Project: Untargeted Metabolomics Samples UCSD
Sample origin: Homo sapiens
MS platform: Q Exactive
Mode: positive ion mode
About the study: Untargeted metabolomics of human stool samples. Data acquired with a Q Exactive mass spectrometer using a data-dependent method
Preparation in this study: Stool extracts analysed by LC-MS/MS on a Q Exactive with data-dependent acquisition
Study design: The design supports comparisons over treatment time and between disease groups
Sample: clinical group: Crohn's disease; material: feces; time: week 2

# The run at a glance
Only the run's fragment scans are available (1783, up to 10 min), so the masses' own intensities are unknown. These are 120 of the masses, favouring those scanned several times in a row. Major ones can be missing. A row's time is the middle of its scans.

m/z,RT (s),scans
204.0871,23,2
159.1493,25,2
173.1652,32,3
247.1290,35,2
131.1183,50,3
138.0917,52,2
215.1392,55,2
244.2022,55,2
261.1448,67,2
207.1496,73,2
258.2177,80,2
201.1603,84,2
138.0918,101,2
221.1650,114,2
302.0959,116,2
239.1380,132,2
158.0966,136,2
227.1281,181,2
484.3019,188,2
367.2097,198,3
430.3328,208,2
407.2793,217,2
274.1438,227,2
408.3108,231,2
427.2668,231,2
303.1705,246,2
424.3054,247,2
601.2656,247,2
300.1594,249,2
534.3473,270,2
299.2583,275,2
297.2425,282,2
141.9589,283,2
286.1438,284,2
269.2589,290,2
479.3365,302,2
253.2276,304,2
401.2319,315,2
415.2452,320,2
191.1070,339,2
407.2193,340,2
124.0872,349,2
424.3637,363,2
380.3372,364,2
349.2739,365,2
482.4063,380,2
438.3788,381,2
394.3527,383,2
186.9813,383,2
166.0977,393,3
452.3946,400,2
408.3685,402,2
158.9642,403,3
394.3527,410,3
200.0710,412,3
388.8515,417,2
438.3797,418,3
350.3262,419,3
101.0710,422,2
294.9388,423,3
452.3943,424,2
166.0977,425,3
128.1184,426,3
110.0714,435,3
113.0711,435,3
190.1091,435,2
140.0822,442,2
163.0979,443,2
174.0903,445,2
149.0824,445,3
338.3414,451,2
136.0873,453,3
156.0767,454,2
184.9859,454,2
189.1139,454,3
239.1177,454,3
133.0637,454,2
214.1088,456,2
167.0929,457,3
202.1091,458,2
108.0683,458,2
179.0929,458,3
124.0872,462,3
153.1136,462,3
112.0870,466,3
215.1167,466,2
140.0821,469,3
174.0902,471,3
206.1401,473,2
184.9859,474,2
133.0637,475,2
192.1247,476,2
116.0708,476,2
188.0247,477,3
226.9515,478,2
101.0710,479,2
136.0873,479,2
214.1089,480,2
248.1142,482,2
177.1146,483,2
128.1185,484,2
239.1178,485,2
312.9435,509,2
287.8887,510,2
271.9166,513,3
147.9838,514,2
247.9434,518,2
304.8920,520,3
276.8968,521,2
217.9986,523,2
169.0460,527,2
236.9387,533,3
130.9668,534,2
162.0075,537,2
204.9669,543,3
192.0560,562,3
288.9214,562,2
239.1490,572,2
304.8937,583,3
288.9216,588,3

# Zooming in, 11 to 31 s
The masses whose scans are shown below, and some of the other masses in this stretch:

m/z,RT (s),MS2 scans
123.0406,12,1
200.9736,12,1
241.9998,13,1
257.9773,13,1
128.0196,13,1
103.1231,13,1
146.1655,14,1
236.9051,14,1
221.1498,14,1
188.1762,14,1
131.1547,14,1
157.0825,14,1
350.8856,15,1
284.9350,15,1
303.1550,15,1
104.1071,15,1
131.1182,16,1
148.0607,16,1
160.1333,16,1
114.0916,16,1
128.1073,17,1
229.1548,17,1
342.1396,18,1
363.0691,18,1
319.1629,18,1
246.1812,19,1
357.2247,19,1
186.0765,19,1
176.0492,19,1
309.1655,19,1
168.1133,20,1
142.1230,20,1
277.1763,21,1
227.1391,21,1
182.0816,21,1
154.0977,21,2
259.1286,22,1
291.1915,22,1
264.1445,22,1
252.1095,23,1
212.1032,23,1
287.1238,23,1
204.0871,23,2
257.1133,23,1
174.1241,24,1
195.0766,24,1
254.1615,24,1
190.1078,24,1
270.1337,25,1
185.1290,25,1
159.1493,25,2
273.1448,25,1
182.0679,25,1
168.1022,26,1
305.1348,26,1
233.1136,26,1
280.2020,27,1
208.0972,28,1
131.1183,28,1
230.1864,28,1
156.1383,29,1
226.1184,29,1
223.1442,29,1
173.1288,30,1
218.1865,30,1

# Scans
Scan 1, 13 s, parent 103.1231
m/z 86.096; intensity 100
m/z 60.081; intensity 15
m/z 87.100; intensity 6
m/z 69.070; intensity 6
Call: C5H15N2+; most likely C5H14N2 as [M+H]+. No structure assigned. Confidence 0.87. Class: Organonitrogen compounds.
Candidates for C5H14N2 [M+H]+, with the chance of each: Cadaverine, NCCCCCN (47%) | not listed (53%)
Peak formulas, by exact mass: 60.081 C3H10N+ (loss of C2H5N) | 86.096 C5H12N+ (loss of NH3)

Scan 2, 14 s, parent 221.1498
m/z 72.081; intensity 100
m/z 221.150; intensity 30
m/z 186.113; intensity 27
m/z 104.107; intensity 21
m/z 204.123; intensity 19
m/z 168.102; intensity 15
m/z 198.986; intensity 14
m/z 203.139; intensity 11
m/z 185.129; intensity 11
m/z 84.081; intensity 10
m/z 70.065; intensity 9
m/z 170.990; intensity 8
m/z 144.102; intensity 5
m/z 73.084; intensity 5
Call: C9H21N2O4+; most likely C9H20N2O4 as [M+H]+. No structure assigned. Confidence 0.92.
Candidates for C9H20N2O4 [M+H]+, with the chance of each: NCCCCNCC(=O)C(O)C(O)CO (in silico) (13%) | NCCCCNCC1(O)OCC(O)C1O (in silico) (3%) | not listed (84%)
Peak formulas, by exact mass: 70.065 C4H8N+ | 72.081 C4H10N+ | 84.081 C5H10N+ | 104.107 C5H14NO+ | 144.102 C7H14NO2+ (loss of C2H7NO2) | 168.102 C9H14NO2+ (loss of 2 H2O + NH3) | 185.129 C9H17N2O2+ (loss of 2 H2O) | 186.113 C9H16NO3+ (loss of H2O + NH3) | 203.139 C9H19N2O3+ (loss of H2O) | 204.123 C9H18NO4+ (loss of NH3) | 221.150 C9H21N2O4+ precursor

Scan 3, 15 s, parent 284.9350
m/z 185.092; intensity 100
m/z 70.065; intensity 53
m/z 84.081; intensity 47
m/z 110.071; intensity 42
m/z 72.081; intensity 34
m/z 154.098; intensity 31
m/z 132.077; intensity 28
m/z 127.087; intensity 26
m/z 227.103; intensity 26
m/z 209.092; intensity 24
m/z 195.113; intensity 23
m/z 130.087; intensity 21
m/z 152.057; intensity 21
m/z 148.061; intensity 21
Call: Fragments with one fitting formula: 84.081 C5H10N+, 72.081 C4H10N+, 70.065 C4H8N+. Often a marker: 84.081 (lysine or pipecolate immonium), 70.065 (proline immonium); isomers are possible. No confident formula. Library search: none.

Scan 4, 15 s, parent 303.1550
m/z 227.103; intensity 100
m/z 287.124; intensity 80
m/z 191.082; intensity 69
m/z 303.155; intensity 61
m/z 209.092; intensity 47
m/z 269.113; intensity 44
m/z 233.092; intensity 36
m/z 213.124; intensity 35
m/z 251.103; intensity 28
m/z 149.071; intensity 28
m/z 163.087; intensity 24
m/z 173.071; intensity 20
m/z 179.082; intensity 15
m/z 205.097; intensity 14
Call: Candidate ion formulas, none certain: C13H23N2O6+ 0.69. The first would be C13H22N2O6 as [M+H]+. Under C13H23N2O6+: assigned ions: 287.124 C12H19N2O6+, 269.113 C12H17N2O5+, 251.103 C12H15N2O4+, 233.092 C12H13N2O3+, 227.103 C10H15N2O4+, 213.124 C10H17N2O3+, 209.092 C10H13N2O3+, 205.097 C11H13N2O2+, 191.082 C10H11N2O2+, 173.071 C10H9N2O+, 163.087 C9H11N2O+, 149.071 C8H9N2O+. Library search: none. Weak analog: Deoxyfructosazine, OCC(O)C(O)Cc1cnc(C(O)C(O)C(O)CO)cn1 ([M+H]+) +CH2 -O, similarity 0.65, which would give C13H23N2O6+.

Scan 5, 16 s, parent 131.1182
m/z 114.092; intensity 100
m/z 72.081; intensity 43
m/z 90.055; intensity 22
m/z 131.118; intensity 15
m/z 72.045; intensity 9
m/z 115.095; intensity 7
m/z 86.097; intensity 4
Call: Putatively N-acetylputrescine (C6H14N2O, [M+H]+): CC(=O)NCCCCN. Compound class: Organic acids and derivatives > Carboximidic acids and derivatives.
Peak formulas, by exact mass: 72.045 C3H6NO+ (loss of C3H9N) | 72.081 C4H10N+ (loss of C2H5NO) | 86.097 C5H12N+ (loss of CH3NO) | 114.092 C6H12NO+ (loss of NH3) | 131.118 C6H15N2O+ precursor

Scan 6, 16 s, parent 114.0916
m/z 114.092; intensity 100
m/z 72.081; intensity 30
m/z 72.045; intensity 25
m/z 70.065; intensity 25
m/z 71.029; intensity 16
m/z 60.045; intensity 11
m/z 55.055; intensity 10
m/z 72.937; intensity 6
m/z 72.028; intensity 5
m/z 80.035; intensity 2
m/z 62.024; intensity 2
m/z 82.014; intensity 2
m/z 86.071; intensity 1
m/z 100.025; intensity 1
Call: Comes out with scan 5, and together they fit one molecule, C6H14N2O, as [M+H]+ there and [M+H-NH3]+ here. The ion is then C6H12NO+.
Peak formulas, by exact mass: 55.055 C4H7+ (loss of C2H5NO) | 60.045 C2H6NO+ (loss of C4H6) | 70.065 C4H8N+ (loss of C2H4O) | 72.045 C3H6NO+ (loss of C3H6) | 72.081 C4H10N+ (loss of C2H2O) | 114.092 C6H12NO+ precursor

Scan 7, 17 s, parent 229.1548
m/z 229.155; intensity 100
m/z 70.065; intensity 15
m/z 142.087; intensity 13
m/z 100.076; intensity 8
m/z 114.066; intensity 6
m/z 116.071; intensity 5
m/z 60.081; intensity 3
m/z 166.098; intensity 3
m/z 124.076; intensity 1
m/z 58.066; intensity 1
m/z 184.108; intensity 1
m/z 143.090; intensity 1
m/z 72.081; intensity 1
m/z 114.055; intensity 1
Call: [M]+ of C11H21N2O3; best candidate, uncertain: Tmap, CC(C(=O)N1CCCC1C(=O)[O-])[N+](C)(C)C. Confidence 0.67. Class: Carboxylic acids and derivatives.
Candidates for C11H20N2O3 [M]+, with the chance of each: Tmap, CC(C(=O)N1CCCC1C(=O)[O-])[N+](C)(C)C (67%) | not listed (33%)
Peak formulas, by exact mass: 58.066 C3H8N+ | 60.081 C3H10N+ | 70.065 C4H8N+ | 72.081 C4H10N+ | 100.076 C5H10NO+ | 114.055 C5H8NO2+ | 116.071 C5H10NO2+ | 124.076 C7H10NO+ | 142.087 C7H12NO2+ (loss of C4H9NO) | 229.155 C11H21N2O3+ precursor

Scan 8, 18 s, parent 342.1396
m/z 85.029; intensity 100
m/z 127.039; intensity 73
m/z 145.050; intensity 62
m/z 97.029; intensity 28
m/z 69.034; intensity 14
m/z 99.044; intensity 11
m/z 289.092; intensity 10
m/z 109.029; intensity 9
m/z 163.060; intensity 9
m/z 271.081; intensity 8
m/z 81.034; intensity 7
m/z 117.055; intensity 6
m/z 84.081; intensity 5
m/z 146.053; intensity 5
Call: C12H24NO10+; most likely C12H20O10 as [M+NH4]+. No structure assigned. Confidence 0.97.
Candidates for C12H20O10 [M+NH4]+, with the chance of each: bis-fructose 2',1:2,1'-dianhydride, OCC1OC2(COC3(CO2)OC(CO)C(O)C3O)C(O)C1O (11%) | OCC1OC(O)C(O)C(O)C1OC1OC2COC(C2O)C1O (10%) | OCC1OC2OCC3(OCC(O)C(O)C3O)OC2C(O)C1O (10%) | OCC1OC2OC3C(OC(CO)C(O)C3O)OC2C(O)C1O (10%) | OCC1OC2OCC3(OC(CO)C(O)C3O)OC2C(O)C1O (9%) | not listed (50%)
Peak formulas, by exact mass: 69.034 C4H5O+ | 81.034 C5H5O+ | 85.029 C4H5O2+ | 97.029 C5H5O2+ | 99.044 C5H7O2+ | 109.029 C6H5O2+ | 117.055 C5H9O3+ | 127.039 C6H7O3+ | 145.050 C6H9O4+ | 163.060 C6H11O5+ | 271.081 C12H15O7+ | 289.092 C12H17O8+ (loss of 2 H2O + NH3)

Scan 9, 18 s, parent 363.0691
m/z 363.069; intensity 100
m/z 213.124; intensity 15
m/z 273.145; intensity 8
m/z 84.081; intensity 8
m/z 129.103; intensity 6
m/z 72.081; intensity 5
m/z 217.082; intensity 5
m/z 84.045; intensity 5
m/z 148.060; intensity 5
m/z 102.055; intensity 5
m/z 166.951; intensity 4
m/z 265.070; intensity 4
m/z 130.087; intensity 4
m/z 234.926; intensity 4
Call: Comes out with scan 8, and the two masses fit one molecule, C12H20O10, as [M+NH4]+ there and [M+K]+ here. Going by this scan only: Fragments with one fitting formula: 130.087 C6H12NO2+, 129.103 C6H13N2O+, 102.055 C4H8NO2+, 84.081 C5H10N+, 84.045 C4H6NO+, 72.081 C4H10N+. Often a marker: 84.081 (lysine or pipecolate immonium), 84.045 (glutamate or glutamine fragment); isomers are possible. No confident formula. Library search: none.

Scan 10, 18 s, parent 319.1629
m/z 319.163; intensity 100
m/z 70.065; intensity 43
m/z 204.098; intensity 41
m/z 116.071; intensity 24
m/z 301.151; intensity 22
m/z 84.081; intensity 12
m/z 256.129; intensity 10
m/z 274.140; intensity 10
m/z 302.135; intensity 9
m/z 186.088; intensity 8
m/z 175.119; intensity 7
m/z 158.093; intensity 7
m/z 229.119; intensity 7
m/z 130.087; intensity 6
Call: C12H23N4O6+; most likely C12H22N4O6 as [M+H]+. No structure assigned. Confidence 0.73.
Peak formulas, by exact mass: 70.065 C4H8N+ | 84.081 C5H10N+ | 116.071 C5H10NO2+ | 130.087 C6H12NO2+ | 158.093 C6H12N3O2+ | 175.119 C6H15N4O2+ | 186.088 C7H12N3O3+ | 204.098 C7H14N3O4+ | 229.119 C10H17N2O4+ (loss of C2H6N2O2) | 256.129 C11H18N3O4+ (loss of CH5NO2) | 274.140 C11H20N3O5+ (loss of CH3NO) | 301.151 C12H21N4O5+ (loss of H2O) | 302.135 C12H20N3O6+ (loss of NH3) | 319.163 C12H23N4O6+ precursor

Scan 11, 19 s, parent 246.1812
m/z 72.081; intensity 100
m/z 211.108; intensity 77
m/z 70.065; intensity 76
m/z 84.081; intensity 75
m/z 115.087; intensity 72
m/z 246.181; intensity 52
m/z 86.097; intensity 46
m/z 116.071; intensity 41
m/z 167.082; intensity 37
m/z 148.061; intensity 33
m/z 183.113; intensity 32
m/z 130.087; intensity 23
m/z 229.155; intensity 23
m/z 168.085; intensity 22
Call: Ion formula probably C11H24N3O3+. Confidence 0.80. Class: Carboxylic acids and derivatives.
Peak formulas, by exact mass: 70.065 C4H8N+ | 72.081 C4H10N+ | 84.081 C5H10N+ | 86.097 C5H12N+ | 115.087 C5H11N2O+ | 116.071 C5H10NO2+ | 130.087 C6H12NO2+ | 183.113 C9H15N2O2+ | 229.155 C11H21N2O3+ (loss of NH3) | 246.181 C11H24N3O3+ precursor

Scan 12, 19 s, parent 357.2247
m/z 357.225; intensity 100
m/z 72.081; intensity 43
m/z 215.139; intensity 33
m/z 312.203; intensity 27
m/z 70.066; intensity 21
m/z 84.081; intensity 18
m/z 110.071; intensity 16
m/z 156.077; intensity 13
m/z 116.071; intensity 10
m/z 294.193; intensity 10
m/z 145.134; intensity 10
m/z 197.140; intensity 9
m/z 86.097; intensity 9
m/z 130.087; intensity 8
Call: Ion formula probably C15H29N6O4+. Confidence 0.53.
Peak formulas, by exact mass: 70.066 C4H8N+ | 72.081 C4H10N+ | 84.081 C5H10N+ | 86.097 C5H12N+ | 110.071 C5H8N3+ | 116.071 C5H10NO2+ | 130.087 C6H12NO2+ | 145.134 C7H17N2O+ | 156.077 C6H10N3O2+ | 197.140 C9H17N4O+ | 215.139 C10H19N2O3+ | 294.193 C14H24N5O2+ (loss of CH5NO2) | 312.203 C14H26N5O3+ (loss of CH3NO) | 357.225 C15H29N6O4+ precursor

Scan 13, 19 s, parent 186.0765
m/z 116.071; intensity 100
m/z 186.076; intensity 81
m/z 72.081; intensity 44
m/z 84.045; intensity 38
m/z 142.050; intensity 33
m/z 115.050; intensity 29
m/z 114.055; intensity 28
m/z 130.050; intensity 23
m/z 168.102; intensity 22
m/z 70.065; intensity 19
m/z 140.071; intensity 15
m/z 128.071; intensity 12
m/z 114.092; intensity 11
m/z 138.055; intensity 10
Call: Ion formula C8H12NO4+; adduct and structure open. Confidence 0.91. Class: Carboxylic acids and derivatives.
Peak formulas, by exact mass: 70.065 C4H8N+ | 72.081 C4H10N+ | 84.045 C4H6NO+ | 114.055 C5H8NO2+ (loss of C3H4O2) | 114.092 C6H12NO+ (loss of C2O3) | 116.071 C5H10NO2+ (loss of C3H2O2) | 128.071 C6H10NO2+ (loss of C2H2O2) | 130.050 C5H8NO3+ (loss of C3H4O) | 138.055 C7H8NO2+ (loss of CH4O2) | 140.071 C7H10NO2+ (loss of CH2O2) | 142.050 C6H8NO3+ (loss of C2H4O) | 186.076 C8H12NO4+ precursor

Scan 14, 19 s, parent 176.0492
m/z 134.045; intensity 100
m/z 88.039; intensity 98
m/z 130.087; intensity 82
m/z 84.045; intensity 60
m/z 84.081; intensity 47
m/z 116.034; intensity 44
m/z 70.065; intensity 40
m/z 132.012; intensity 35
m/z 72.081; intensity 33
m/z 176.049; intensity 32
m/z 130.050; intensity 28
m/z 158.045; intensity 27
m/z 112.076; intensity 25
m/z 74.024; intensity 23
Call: Fragments with one fitting formula: 112.076 C6H10NO+, 88.039 C3H6NO2+, 84.081 C5H10N+, 84.045 C4H6NO+, 74.024 C2H4NO2+, 72.081 C4H10N+, 70.065 C4H8N+. Often a marker: 84.081 (lysine or pipecolate immonium), 84.045 (glutamate or glutamine fragment), 70.065 (proline immonium); isomers are possible. No confident formula. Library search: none.

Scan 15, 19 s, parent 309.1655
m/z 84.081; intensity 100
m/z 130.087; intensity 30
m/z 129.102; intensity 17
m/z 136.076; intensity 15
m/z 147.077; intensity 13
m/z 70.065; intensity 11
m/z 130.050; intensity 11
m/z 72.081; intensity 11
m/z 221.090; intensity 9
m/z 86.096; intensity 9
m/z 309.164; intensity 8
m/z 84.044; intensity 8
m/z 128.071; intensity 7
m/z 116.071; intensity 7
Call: C12H25N2O7+; most likely C12H24N2O7 as [M+H]+. No structure assigned. Confidence 0.86.
Peak formulas, by exact mass: 70.065 C4H8N+ | 72.081 C4H10N+ | 84.044 C4H6NO+ | 84.081 C5H10N+ | 86.096 C5H12N+ | 116.071 C5H10NO2+ | 128.071 C6H10NO2+ | 129.102 C6H13N2O+ | 130.050 C5H8NO3+ | 130.087 C6H12NO2+ | 136.076 C8H10NO+ | 147.077 C5H11N2O3+ | 309.164 C12H25N2O7+ precursor

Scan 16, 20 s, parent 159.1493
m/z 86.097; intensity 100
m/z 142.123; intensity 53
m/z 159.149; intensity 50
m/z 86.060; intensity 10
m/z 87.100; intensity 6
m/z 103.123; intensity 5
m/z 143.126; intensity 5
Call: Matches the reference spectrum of C3:0 Cadaverine. Formula C8H18N2O, ion [M+H]+, structure C(CCCN)CNC(=O)CC.
Peak formulas, by exact mass: 86.060 C4H8NO+ (loss of C4H11N) | 86.097 C5H12N+ (loss of C3H7NO) | 103.123 C5H15N2+ (loss of C3H4O) | 142.123 C8H16NO+ (loss of NH3) | 159.149 C8H19N2O+ precursor

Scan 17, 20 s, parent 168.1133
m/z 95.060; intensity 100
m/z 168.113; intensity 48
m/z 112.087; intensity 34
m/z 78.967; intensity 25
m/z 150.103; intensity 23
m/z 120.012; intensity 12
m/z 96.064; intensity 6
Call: Tentatively N-[2-(1H-imidazol-5-yl)ethyl]propanamide, CCC(=O)NCCc1cnc[nH]1 or a related isomer (C8H13N3O, [M+H]+). The candidate was generated in silico. Confidence 0.67. Class: Azoles.
Peak formulas, by exact mass: 95.060 C5H7N2+ (loss of C3H7NO) | 112.087 C5H10N3+ (loss of C3H4O) | 150.103 C8H12N3+ (loss of H2O) | 168.113 C8H14N3O+ precursor

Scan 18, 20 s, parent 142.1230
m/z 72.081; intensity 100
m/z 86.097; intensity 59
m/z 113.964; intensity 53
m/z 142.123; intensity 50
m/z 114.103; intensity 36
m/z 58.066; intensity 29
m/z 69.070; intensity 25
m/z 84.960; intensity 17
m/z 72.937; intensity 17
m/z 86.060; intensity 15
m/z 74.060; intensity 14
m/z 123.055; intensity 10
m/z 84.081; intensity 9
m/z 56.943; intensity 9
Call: Comes out with scan 16, and together they fit one molecule, C8H18N2O, as [M+H]+ there and [M+H-NH3]+ here. That would make the ion C8H16NO+.
Peak formulas, by exact mass: 58.066 C3H8N+ (loss of C5H8O) | 69.070 C5H9+ (loss of C3H7NO) | 72.081 C4H10N+ (loss of C4H6O) | 74.060 C3H8NO+ (loss of C5H8) | 84.081 C5H10N+ (loss of C3H6O) | 86.060 C4H8NO+ (loss of C4H8) | 86.097 C5H12N+ (loss of C3H4O) | 142.123 C8H16NO+ precursor

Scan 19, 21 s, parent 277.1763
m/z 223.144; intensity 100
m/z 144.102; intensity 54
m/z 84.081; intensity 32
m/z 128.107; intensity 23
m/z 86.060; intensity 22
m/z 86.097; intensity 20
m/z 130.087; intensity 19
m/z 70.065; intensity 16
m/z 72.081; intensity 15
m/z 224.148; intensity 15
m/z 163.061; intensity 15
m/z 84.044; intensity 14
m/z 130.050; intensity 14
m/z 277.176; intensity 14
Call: C12H25N2O5+; most likely C12H24N2O5 as [M+H]+. No structure assigned. Confidence 0.78.
Candidates for C12H24N2O5 [M+H]+, with the chance of each: CC(=O)NCCCCCNCC(=O)C(O)C(O)CO (in silico) (12%) | not listed (88%)
Peak formulas, by exact mass: 70.065 C4H8N+ | 72.081 C4H10N+ | 84.044 C4H6NO+ | 84.081 C5H10N+ | 86.060 C4H8NO+ | 86.097 C5H12N+ | 128.107 C7H14NO+ | 130.050 C5H8NO3+ | 130.087 C6H12NO2+ | 144.102 C7H14NO2+ | 223.144 C12H19N2O2+ (loss of 3 H2O) | 277.176 C12H25N2O5+ precursor

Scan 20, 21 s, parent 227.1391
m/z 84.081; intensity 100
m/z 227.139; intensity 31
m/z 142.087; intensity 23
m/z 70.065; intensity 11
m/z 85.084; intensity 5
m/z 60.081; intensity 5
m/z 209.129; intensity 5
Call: C11H19N2O3+; most likely C11H18N2O3 as [M+H]+. No structure assigned. Confidence 0.95. Class: Carboxylic acids and derivatives.
Peak formulas, by exact mass: 60.081 C3H10N+ | 70.065 C4H8N+ | 84.081 C5H10N+ | 142.087 C7H12NO2+ (loss of C4H7NO) | 209.129 C11H17N2O2+ (loss of H2O) | 227.139 C11H19N2O3+ precursor

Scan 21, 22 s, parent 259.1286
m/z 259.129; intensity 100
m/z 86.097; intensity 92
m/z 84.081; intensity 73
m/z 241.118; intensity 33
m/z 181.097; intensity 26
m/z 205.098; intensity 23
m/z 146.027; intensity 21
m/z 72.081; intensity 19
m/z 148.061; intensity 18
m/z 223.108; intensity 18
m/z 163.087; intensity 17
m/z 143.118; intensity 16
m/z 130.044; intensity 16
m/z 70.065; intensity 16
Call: C11H19N2O5+; most likely C11H18N2O5 as [M+H]+. No structure assigned. Confidence 0.93. Class: Carboxylic acids and derivatives.
Peak formulas, by exact mass: 70.065 C4H8N+ | 72.081 C4H10N+ | 84.081 C5H10N+ | 86.097 C5H12N+ | 143.118 C7H15N2O+ | 148.061 C5H10NO4+ | 163.087 C9H11N2O+ | 181.097 C9H13N2O2+ (loss of C2H6O3) | 205.098 C11H13N2O2+ (loss of 3 H2O) | 223.108 C11H15N2O3+ (loss of 2 H2O) | 241.118 C11H17N2O4+ (loss of H2O) | 259.129 C11H19N2O5+ precursor

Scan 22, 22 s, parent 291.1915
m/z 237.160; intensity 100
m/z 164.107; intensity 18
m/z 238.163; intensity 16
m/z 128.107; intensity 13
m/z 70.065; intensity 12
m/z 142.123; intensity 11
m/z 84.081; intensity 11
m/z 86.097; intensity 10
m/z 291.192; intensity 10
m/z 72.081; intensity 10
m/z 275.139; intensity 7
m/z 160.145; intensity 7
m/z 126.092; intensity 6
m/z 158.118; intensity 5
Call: Ion formula probably C13H27N2O5+. Confidence 0.51.
Candidates for C13H26N2O5 [M+H]+, with the chance of each: CCC(=O)NCCCCCNCC(=O)C(O)C(O)CO (in silico) (13%) | not listed (87%)
Peak formulas, by exact mass: 70.065 C4H8N+ | 72.081 C4H10N+ | 84.081 C5H10N+ | 86.097 C5H12N+ | 126.092 C7H12NO+ | 128.107 C7H14NO+ | 142.123 C8H16NO+ | 158.118 C8H16NO2+ | 164.107 C10H14NO+ | 237.160 C13H21N2O2+ (loss of 3 H2O) | 291.192 C13H27N2O5+ precursor

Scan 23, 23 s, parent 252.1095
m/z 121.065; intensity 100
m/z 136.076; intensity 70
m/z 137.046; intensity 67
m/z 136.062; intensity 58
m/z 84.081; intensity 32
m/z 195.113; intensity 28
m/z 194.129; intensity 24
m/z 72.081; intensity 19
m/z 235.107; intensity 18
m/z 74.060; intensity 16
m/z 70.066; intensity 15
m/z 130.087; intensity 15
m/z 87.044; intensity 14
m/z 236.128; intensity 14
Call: [M+H]+ of C10H13N5O3; best candidate, uncertain: Deoxyadenosine, Nc1ncnc2c1ncn2C1CC(O)C(CO)O1. A better scan would help confirm this. Confidence 0.53.
Candidates for C10H13N5O3 [M+H]+, with the chance of each: Deoxyadenosine, Nc1ncnc2c1ncn2C1CC(O)C(CO)O1 (53%) | not listed (47%)
Peak formulas, by exact mass: 70.066 C4H8N+ | 72.081 C4H10N+ | 74.060 C3H8NO+ | 84.081 C5H10N+ | 87.044 C4H7O2+ | 130.087 C6H12NO2+ | 136.062 C5H6N5+ | 136.076 C8H10NO+ | 137.046 C5H5N4O+ | 235.107 C10H13N5O2+•

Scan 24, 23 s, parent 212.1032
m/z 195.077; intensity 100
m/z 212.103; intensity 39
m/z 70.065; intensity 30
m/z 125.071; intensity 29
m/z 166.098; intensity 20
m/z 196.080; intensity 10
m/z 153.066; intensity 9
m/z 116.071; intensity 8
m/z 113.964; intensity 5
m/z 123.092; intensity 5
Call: Ion formula C9H14N3O3+; adduct and structure open. Confidence 1.00.
Peak formulas, by exact mass: 70.065 C4H8N+ | 116.071 C5H10NO2+ (loss of C4H4N2O) | 123.092 C7H11N2+ (loss of C2H3NO3) | 125.071 C6H9N2O+ (loss of C3H5NO2) | 153.066 C7H9N2O2+ (loss of C2H5NO) | 166.098 C8H12N3O+ (loss of CH2O2) | 195.077 C9H11N2O3+ (loss of NH3) | 212.103 C9H14N3O3+ precursor

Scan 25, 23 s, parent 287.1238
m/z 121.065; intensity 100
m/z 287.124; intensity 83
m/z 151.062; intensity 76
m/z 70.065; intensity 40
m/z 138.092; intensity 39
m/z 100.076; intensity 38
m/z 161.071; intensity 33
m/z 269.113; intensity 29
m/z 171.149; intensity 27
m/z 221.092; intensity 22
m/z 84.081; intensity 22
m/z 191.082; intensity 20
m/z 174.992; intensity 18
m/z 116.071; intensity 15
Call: Ion formula probably C12H19N2O6+. Confidence 0.78.
Candidates for C12H20N2O7 [M+H-H2O]+, with the chance of each: Deoxyfructosazine, OCC(O)C(O)Cc1cnc(C(O)C(O)C(O)CO)cn1 (10%) | not listed (90%)
Peak formulas, by exact mass: 70.065 C4H8N+ | 84.081 C5H10N+ | 100.076 C5H10NO+ | 116.071 C5H10NO2+ | 121.065 C8H9O+ | 138.092 C8H12NO+ | 161.071 C9H9N2O+ | 171.149 C9H19N2O+ | 191.082 C10H11N2O2+ | 221.092 C11H13N2O3+ | 269.113 C12H17N2O5+ (loss of H2O) | 287.124 C12H19N2O6+ precursor

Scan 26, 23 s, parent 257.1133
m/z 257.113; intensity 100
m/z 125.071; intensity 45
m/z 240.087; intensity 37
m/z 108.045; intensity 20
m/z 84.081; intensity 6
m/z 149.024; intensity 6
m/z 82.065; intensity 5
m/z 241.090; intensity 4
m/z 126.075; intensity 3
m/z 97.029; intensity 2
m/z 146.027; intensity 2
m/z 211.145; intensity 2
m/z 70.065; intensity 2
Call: [M+H]+ of C11H16N2O5; best candidate, uncertain: 1-(beta-Ribofuranosyl)-1,4-dihydronicotinamide, NC(=O)C1=CN(C2OC(CO)C(O)C2O)C=CC1. Confidence 0.56.
Candidates for C11H16N2O5 [M+H]+, with the chance of each: 1-(beta-Ribofuranosyl)-1,4-dihydronicotinamide, NC(=O)C1=CN(C2OC(CO)C(O)C2O)C=CC1 (56%) | NC(=O)C1=CN(C2(O)COC(CO)C2O)C=CC1 (3%) | not listed (41%)
Peak formulas, by exact mass: 70.065 C4H8N+ | 82.065 C5H8N+ | 84.081 C5H10N+ | 97.029 C5H5O2+ | 108.045 C6H6NO+ | 125.071 C6H9N2O+ | 149.024 C8H5O3+ | 240.087 C11H14NO5+ (loss of NH3) | 257.113 C11H17N2O5+ precursor

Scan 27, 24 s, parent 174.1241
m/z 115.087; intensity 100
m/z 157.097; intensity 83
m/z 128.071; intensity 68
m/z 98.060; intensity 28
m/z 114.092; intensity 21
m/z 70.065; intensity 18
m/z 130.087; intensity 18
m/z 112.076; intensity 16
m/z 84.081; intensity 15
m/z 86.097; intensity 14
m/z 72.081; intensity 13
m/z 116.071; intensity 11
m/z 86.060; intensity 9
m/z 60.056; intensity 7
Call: C7H16N3O2+; most likely C7H15N3O2 as [M+H]+. No structure assigned. Confidence 0.82.
Peak formulas, by exact mass: 70.065 C4H8N+ | 72.081 C4H10N+ | 84.081 C5H10N+ (loss of C2H6N2O2) | 86.060 C4H8NO+ (loss of C3H8N2O) | 86.097 C5H12N+ (loss of C2H4N2O2) | 98.060 C5H8NO+ (loss of C2H8N2O) | 112.076 C6H10NO+ (loss of CH6N2O) | 114.092 C6H12NO+ (loss of CH4N2O) | 115.087 C5H11N2O+ (loss of C2H5NO) | 116.071 C5H10NO2+ (loss of C2H6N2) | 128.071 C6H10NO2+ (loss of CH6N2) | 130.087 C6H12NO2+ (loss of CH4N2) | 157.097 C7H13N2O2+ (loss of NH3)

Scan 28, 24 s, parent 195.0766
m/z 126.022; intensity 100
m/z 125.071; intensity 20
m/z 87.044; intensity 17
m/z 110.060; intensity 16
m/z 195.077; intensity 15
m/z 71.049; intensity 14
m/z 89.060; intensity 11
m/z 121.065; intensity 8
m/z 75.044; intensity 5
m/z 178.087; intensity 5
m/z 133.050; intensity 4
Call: C9H11N2O3+; most likely C9H10N2O3 as [M+H]+. No structure assigned. A better scan would help confirm this. Confidence 0.76.
Peak formulas, by exact mass: 71.049 C4H7O+ | 75.044 C3H7O2+ | 87.044 C4H7O2+ | 110.060 C6H8NO+ (loss of C3H3NO2) | 121.065 C8H9O+ (loss of CH2N2O2) | 125.071 C6H9N2O+ (loss of C3H2O2) | 195.077 C9H11N2O3+ precursor

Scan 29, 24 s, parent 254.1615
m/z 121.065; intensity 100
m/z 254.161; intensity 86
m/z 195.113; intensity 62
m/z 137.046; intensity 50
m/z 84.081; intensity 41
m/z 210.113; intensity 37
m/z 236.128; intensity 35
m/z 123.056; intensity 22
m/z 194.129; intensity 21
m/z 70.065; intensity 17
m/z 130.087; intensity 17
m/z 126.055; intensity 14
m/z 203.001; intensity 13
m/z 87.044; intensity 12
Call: Ion formula probably C11H20N5O2+. A better scan would help confirm this. Confidence 0.72.
Candidates for C11H19N5O2 [M+H]+, with the chance of each: Verpacamide A, NC(N)=NCCCC1NC(=O)C2CCCN2C1=O (25%) | not listed (75%)
Peak formulas, by exact mass: 70.065 C4H8N+ | 84.081 C5H10N+ | 87.044 C4H7O2+ | 121.065 C8H9O+ | 123.056 C6H7N2O+ | 126.055 C6H8NO2+ | 130.087 C6H12NO2+ | 137.046 C5H5N4O+ | 194.129 C10H16N3O+ (loss of CH4N2O) | 195.113 C10H15N2O2+ (loss of CH5N3) | 254.161 C11H20N5O2+ precursor

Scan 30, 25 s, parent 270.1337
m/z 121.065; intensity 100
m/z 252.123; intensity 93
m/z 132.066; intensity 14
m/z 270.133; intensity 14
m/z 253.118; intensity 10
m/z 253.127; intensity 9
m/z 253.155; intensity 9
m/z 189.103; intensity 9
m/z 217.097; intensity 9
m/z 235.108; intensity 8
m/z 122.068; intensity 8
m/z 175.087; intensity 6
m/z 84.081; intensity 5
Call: C13H20NO5+; most likely C13H19NO5 as [M+H]+. No structure assigned. Confidence 0.90. Class: Phenols. A better scan would help confirm this.
Peak formulas, by exact mass: 84.081 C5H10N+ | 121.065 C8H9O+ | 132.066 C5H10NO3+ | 252.123 C13H18NO4+ (loss of H2O) | 270.133 C13H20NO5+ precursor

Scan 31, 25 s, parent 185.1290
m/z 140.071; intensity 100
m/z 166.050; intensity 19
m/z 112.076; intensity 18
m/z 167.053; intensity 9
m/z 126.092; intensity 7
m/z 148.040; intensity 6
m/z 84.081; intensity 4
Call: C9H17N2O2+; most likely C9H16N2O2 as [M+H]+. No structure assigned. Confidence 0.72.
Candidates for C9H16N2O2 [M+H]+, with the chance of each: CC(=O)NCCCCCNC=C=O (in silico) (10%) | N-(4-acetamidobutyl)prop-2-enamide, C=CC(=O)NCCCCNC(C)=O (in silico) (5%) | not listed (85%)
Peak formulas, by exact mass: 84.081 C5H10N+ | 112.076 C6H10NO+ (loss of C3H7NO) | 126.092 C7H12NO+ (loss of C2H5NO) | 140.071 C7H10NO2+ (loss of C2H7N)

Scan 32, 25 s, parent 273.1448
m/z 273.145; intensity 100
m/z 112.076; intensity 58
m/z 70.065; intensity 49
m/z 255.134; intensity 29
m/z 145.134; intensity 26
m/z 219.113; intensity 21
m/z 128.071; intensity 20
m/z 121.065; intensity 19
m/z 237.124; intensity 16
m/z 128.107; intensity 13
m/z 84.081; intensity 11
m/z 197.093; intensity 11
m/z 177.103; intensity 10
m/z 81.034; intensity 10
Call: C12H21N2O5+; most likely C12H20N2O5 as [M+H]+. No structure assigned. Confidence 0.82. Class: Carboxylic acids and derivatives.
Peak formulas, by exact mass: 70.065 C4H8N+ | 81.034 C5H5O+ | 84.081 C5H10N+ | 112.076 C6H10NO+ | 121.065 C8H9O+ | 128.071 C6H10NO2+ | 128.107 C7H14NO+ | 145.134 C7H17N2O+ | 177.103 C10H13N2O+ | 197.093 C9H13N2O3+ (loss of C3H8O2) | 219.113 C12H15N2O2+ (loss of 3 H2O) | 237.124 C12H17N2O3+ (loss of 2 H2O) | 255.134 C12H19N2O4+ (loss of H2O) | 273.145 C12H21N2O5+ precursor

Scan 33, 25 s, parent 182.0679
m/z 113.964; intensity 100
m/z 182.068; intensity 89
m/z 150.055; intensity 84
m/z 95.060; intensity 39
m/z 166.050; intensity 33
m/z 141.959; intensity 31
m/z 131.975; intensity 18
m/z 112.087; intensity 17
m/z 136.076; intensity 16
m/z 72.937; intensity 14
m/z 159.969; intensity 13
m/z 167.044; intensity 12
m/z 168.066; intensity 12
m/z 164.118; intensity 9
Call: Ion formula probably C6H8N5O2+. A better scan would help confirm this. Some main peaks are unassigned, so the spectrum may be mixed.

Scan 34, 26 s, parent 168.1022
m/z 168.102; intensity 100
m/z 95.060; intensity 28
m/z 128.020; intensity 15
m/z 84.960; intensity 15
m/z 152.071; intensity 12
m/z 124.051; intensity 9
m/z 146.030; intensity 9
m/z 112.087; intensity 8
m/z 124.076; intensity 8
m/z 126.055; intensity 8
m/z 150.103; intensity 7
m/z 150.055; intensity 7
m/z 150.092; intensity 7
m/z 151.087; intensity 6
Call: Elutes with scan 31, and the two masses fit one molecule, C9H16N2O2, as [M+H]+ there and [M+H-NH3]+ here. The ion is then C9H14NO2+.

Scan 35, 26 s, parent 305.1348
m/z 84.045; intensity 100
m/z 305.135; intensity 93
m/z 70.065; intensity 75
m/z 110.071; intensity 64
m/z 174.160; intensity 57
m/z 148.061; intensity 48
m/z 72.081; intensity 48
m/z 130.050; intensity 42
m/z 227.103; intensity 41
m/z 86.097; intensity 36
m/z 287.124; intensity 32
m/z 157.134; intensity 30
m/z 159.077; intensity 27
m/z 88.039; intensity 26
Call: Ion formula probably C12H21N2O7+. Confidence 0.80.
Candidates for C12H20N2O7 [M+H]+, with the chance of each: CC(C)CC(NC(=O)NC(CCC(=O)O)C(=O)O)C(=O)O (21%) | 2-[[(1S)-1-carboxypentyl]carbamoylamino]pentanedioic acid, CCCCC(NC(=O)NC(CCC(=O)O)C(=O)O)C(=O)O (5%) | COC(=O)C(CCC(=O)O)NC(=O)C(C)NC(=O)C(C)O (in silico) (3%) | not listed (71%)
Peak formulas, by exact mass: 70.065 C4H8N+ | 72.081 C4H10N+ | 84.045 C4H6NO+ | 86.097 C5H12N+ | 88.039 C3H6NO2+ | 130.050 C5H8NO3+ | 148.061 C5H10NO4+ | 157.134 C8H17N2O+ | 159.077 C6H11N2O3+ | 227.103 C10H15N2O4+ (loss of C2H6O3) | 287.124 C12H19N2O6+ (loss of H2O) | 305.135 C12H21N2O7+ precursor

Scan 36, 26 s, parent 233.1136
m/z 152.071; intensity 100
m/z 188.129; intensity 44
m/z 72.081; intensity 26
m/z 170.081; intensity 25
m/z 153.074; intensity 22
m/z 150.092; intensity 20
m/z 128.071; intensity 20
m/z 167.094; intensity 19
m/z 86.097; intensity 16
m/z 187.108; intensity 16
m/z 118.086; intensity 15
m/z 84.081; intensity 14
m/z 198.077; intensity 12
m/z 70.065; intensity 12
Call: Ion formula probably C9H17N2O5+. Confidence 0.80.
Peak formulas, by exact mass: 70.065 C4H8N+ | 72.081 C4H10N+ | 84.081 C5H10N+ | 86.097 C5H12N+ | 118.086 C5H12NO2+ | 128.071 C6H10NO2+ | 152.071 C8H10NO2+ | 170.081 C8H12NO3+ (loss of CH5NO2) | 187.108 C8H15N2O3+ (loss of CH2O2) | 198.077 C9H12NO4+ (loss of H2O + NH3)

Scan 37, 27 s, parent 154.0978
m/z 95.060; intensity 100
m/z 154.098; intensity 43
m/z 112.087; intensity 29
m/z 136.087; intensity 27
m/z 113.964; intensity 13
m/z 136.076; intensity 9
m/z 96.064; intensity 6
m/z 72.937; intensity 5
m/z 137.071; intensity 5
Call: [M+H]+ of C7H11N3O, probably N-Acetylhistamine, CC(=O)NCCc1c[nH]cn1. A better scan would help confirm this. Confidence 0.85.
Candidates for C7H11N3O [M+H]+, with the chance of each: N-Acetylhistamine, CC(=O)NCCc1c[nH]cn1 (85%) | not listed (15%)
Peak formulas, by exact mass: 95.060 C5H7N2+ (loss of C2H5NO) | 112.087 C5H10N3+ (loss of C2H2O) | 136.087 C7H10N3+ (loss of H2O) | 137.071 C7H9N2O+ (loss of NH3) | 154.098 C7H12N3O+ precursor

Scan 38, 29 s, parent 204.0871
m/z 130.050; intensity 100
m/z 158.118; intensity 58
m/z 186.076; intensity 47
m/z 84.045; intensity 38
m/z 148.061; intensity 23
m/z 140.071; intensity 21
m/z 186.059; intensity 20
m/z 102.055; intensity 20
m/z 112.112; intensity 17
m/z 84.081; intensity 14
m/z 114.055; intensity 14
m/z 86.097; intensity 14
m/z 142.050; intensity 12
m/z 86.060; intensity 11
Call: Tentatively 2-(propanoylamino)pentanedioic acid, CCC(=O)NC(CCC(=O)O)C(=O)O or a related isomer (C8H13NO5, [M+H]+). Confidence 0.58. Class: Carboxylic acids and derivatives.
Candidates for C8H13NO5 [M+H]+, with the chance of each: 2-(propanoylamino)pentanedioic acid, CCC(=O)NC(CCC(=O)O)C(=O)O (41%) | not listed (59%)
Peak formulas, by exact mass: 84.045 C4H6NO+ | 84.081 C5H10N+ | 86.060 C4H8NO+ | 86.097 C5H12N+ | 102.055 C4H8NO2+ | 114.055 C5H8NO2+ (loss of C3H6O3) | 130.050 C5H8NO3+ (loss of C3H6O2) | 140.071 C7H10NO2+ (loss of CH2O2 + H2O) | 142.050 C6H8NO3+ (loss of C2H6O2) | 148.061 C5H10NO4+ (loss of C3H4O) | 186.076 C8H12NO4+ (loss of H2O)

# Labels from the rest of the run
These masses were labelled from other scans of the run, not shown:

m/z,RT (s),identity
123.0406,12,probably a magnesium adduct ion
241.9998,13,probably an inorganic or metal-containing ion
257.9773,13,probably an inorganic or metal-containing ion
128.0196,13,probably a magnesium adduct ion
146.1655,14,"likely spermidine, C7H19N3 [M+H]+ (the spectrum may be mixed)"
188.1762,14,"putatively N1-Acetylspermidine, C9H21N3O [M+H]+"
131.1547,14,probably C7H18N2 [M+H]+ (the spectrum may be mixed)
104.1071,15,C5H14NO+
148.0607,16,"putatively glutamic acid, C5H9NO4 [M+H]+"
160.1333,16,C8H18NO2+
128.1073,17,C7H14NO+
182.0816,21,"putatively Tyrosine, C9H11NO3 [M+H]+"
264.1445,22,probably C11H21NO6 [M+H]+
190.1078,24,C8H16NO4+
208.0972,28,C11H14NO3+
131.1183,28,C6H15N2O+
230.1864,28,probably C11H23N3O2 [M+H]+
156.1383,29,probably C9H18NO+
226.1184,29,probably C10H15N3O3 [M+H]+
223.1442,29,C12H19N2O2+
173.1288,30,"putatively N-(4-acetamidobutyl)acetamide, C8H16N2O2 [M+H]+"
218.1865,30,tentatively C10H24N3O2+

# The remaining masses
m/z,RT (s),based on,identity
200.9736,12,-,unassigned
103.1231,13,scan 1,probably C5H14N2 [M+H]+
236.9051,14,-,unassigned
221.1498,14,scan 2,probably C9H20N2O4 [M+H]+
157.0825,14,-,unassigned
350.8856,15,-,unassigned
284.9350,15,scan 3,unassigned
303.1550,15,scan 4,unassigned
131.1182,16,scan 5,"putatively N-acetylputrescine, C6H14N2O [M+H]+"
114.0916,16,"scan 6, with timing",probably [M+H-NH3]+ of the molecule that gives 131.1182 (putatively N-acetylputrescine)
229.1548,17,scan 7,"tentatively Tmap, C11H21N2O3 [M]+"
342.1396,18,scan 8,probably C12H20O10 [M+NH4]+
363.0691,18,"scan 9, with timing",probably [M+K]+ of the molecule that gives 342.1396 (C12H20O10)
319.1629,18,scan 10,probably C12H22N4O6 [M+H]+
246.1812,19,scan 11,tentatively C11H24N3O3+
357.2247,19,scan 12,tentatively C15H29N6O4+
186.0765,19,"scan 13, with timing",probably [M+H-H2O]+ of the molecule that gives 204.0871 (tentatively 2-(propanoylamino)pentanedioic acid or an isomer)
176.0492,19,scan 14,unassigned
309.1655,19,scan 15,probably C12H24N2O7 [M+H]+
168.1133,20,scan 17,"tentatively N-[2-(1H-imidazol-5-yl)ethyl]propanamide or an isomer, C8H13N3O [M+H]+"
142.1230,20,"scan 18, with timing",probably [M+H-NH3]+ of the molecule that gives 159.1493 (putatively C3:0 Cadaverine)
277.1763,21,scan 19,probably C12H24N2O5 [M+H]+
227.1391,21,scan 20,probably C11H18N2O3 [M+H]+
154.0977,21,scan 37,"likely N-Acetylhistamine, C7H11N3O [M+H]+"
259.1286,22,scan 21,probably C11H18N2O5 [M+H]+
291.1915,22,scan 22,tentatively C13H27N2O5+
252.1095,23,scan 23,"tentatively Deoxyadenosine, C10H13N5O3 [M+H]+"
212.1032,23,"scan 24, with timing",probably [M+NH4]+ of the molecule that gives 195.0766 (C9H10N2O3)
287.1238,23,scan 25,tentatively C12H19N2O6+
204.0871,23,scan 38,"tentatively 2-(propanoylamino)pentanedioic acid or an isomer, C8H13NO5 [M+H]+"
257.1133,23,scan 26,"tentatively 1-(beta-Ribofuranosyl)-1,4-dihydronicotinamide, C11H16N2O5 [M+H]+"
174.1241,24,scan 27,probably C7H15N3O2 [M+H]+
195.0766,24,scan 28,probably C9H10N2O3 [M+H]+
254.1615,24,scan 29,tentatively C11H20N5O2+
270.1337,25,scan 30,probably C13H19NO5 [M+H]+
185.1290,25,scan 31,probably C9H16N2O2 [M+H]+
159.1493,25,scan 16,"putatively C3:0 Cadaverine, C8H18N2O [M+H]+"
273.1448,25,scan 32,probably C12H20N2O5 [M+H]+
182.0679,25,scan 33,tentatively C6H8N5O2+ (the spectrum may be mixed)
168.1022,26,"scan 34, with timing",probably [M+H-NH3]+ of the molecule that gives 185.1290 (C9H16N2O2)
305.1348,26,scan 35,tentatively C12H21N2O7+
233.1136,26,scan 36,tentatively C9H17N2O5+
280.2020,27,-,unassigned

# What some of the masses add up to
- At 16 s, 2 masses probably come from one molecule, putatively N-acetylputrescine (C6H14N2O): 131.1182 [M+H]+ and 114.0916 [M+H-NH3]+.
- At 18 s, 2 masses probably come from one molecule, C12H20O10: 342.1396 [M+NH4]+ and 363.0691 [M+K]+.
- At 23 s, 2 masses probably come from one molecule, tentatively 2-(propanoylamino)pentanedioic acid or an isomer (C8H13NO5): 204.0871 [M+H]+ and 186.0765 [M+H-H2O]+.
- At 24 s, 2 masses probably come from one molecule, C9H10N2O3: 195.0766 [M+H]+ and 212.1032 [M+NH4]+.
- At 25 s, 2 masses probably come from one molecule, C9H16N2O2: 185.1290 [M+H]+ and 168.1022 [M+H-NH3]+.
- At 25 s, 2 masses probably come from one molecule, putatively C3:0 Cadaverine (C8H18N2O): 159.1493 [M+H]+ and 142.1230 [M+H-NH3]+.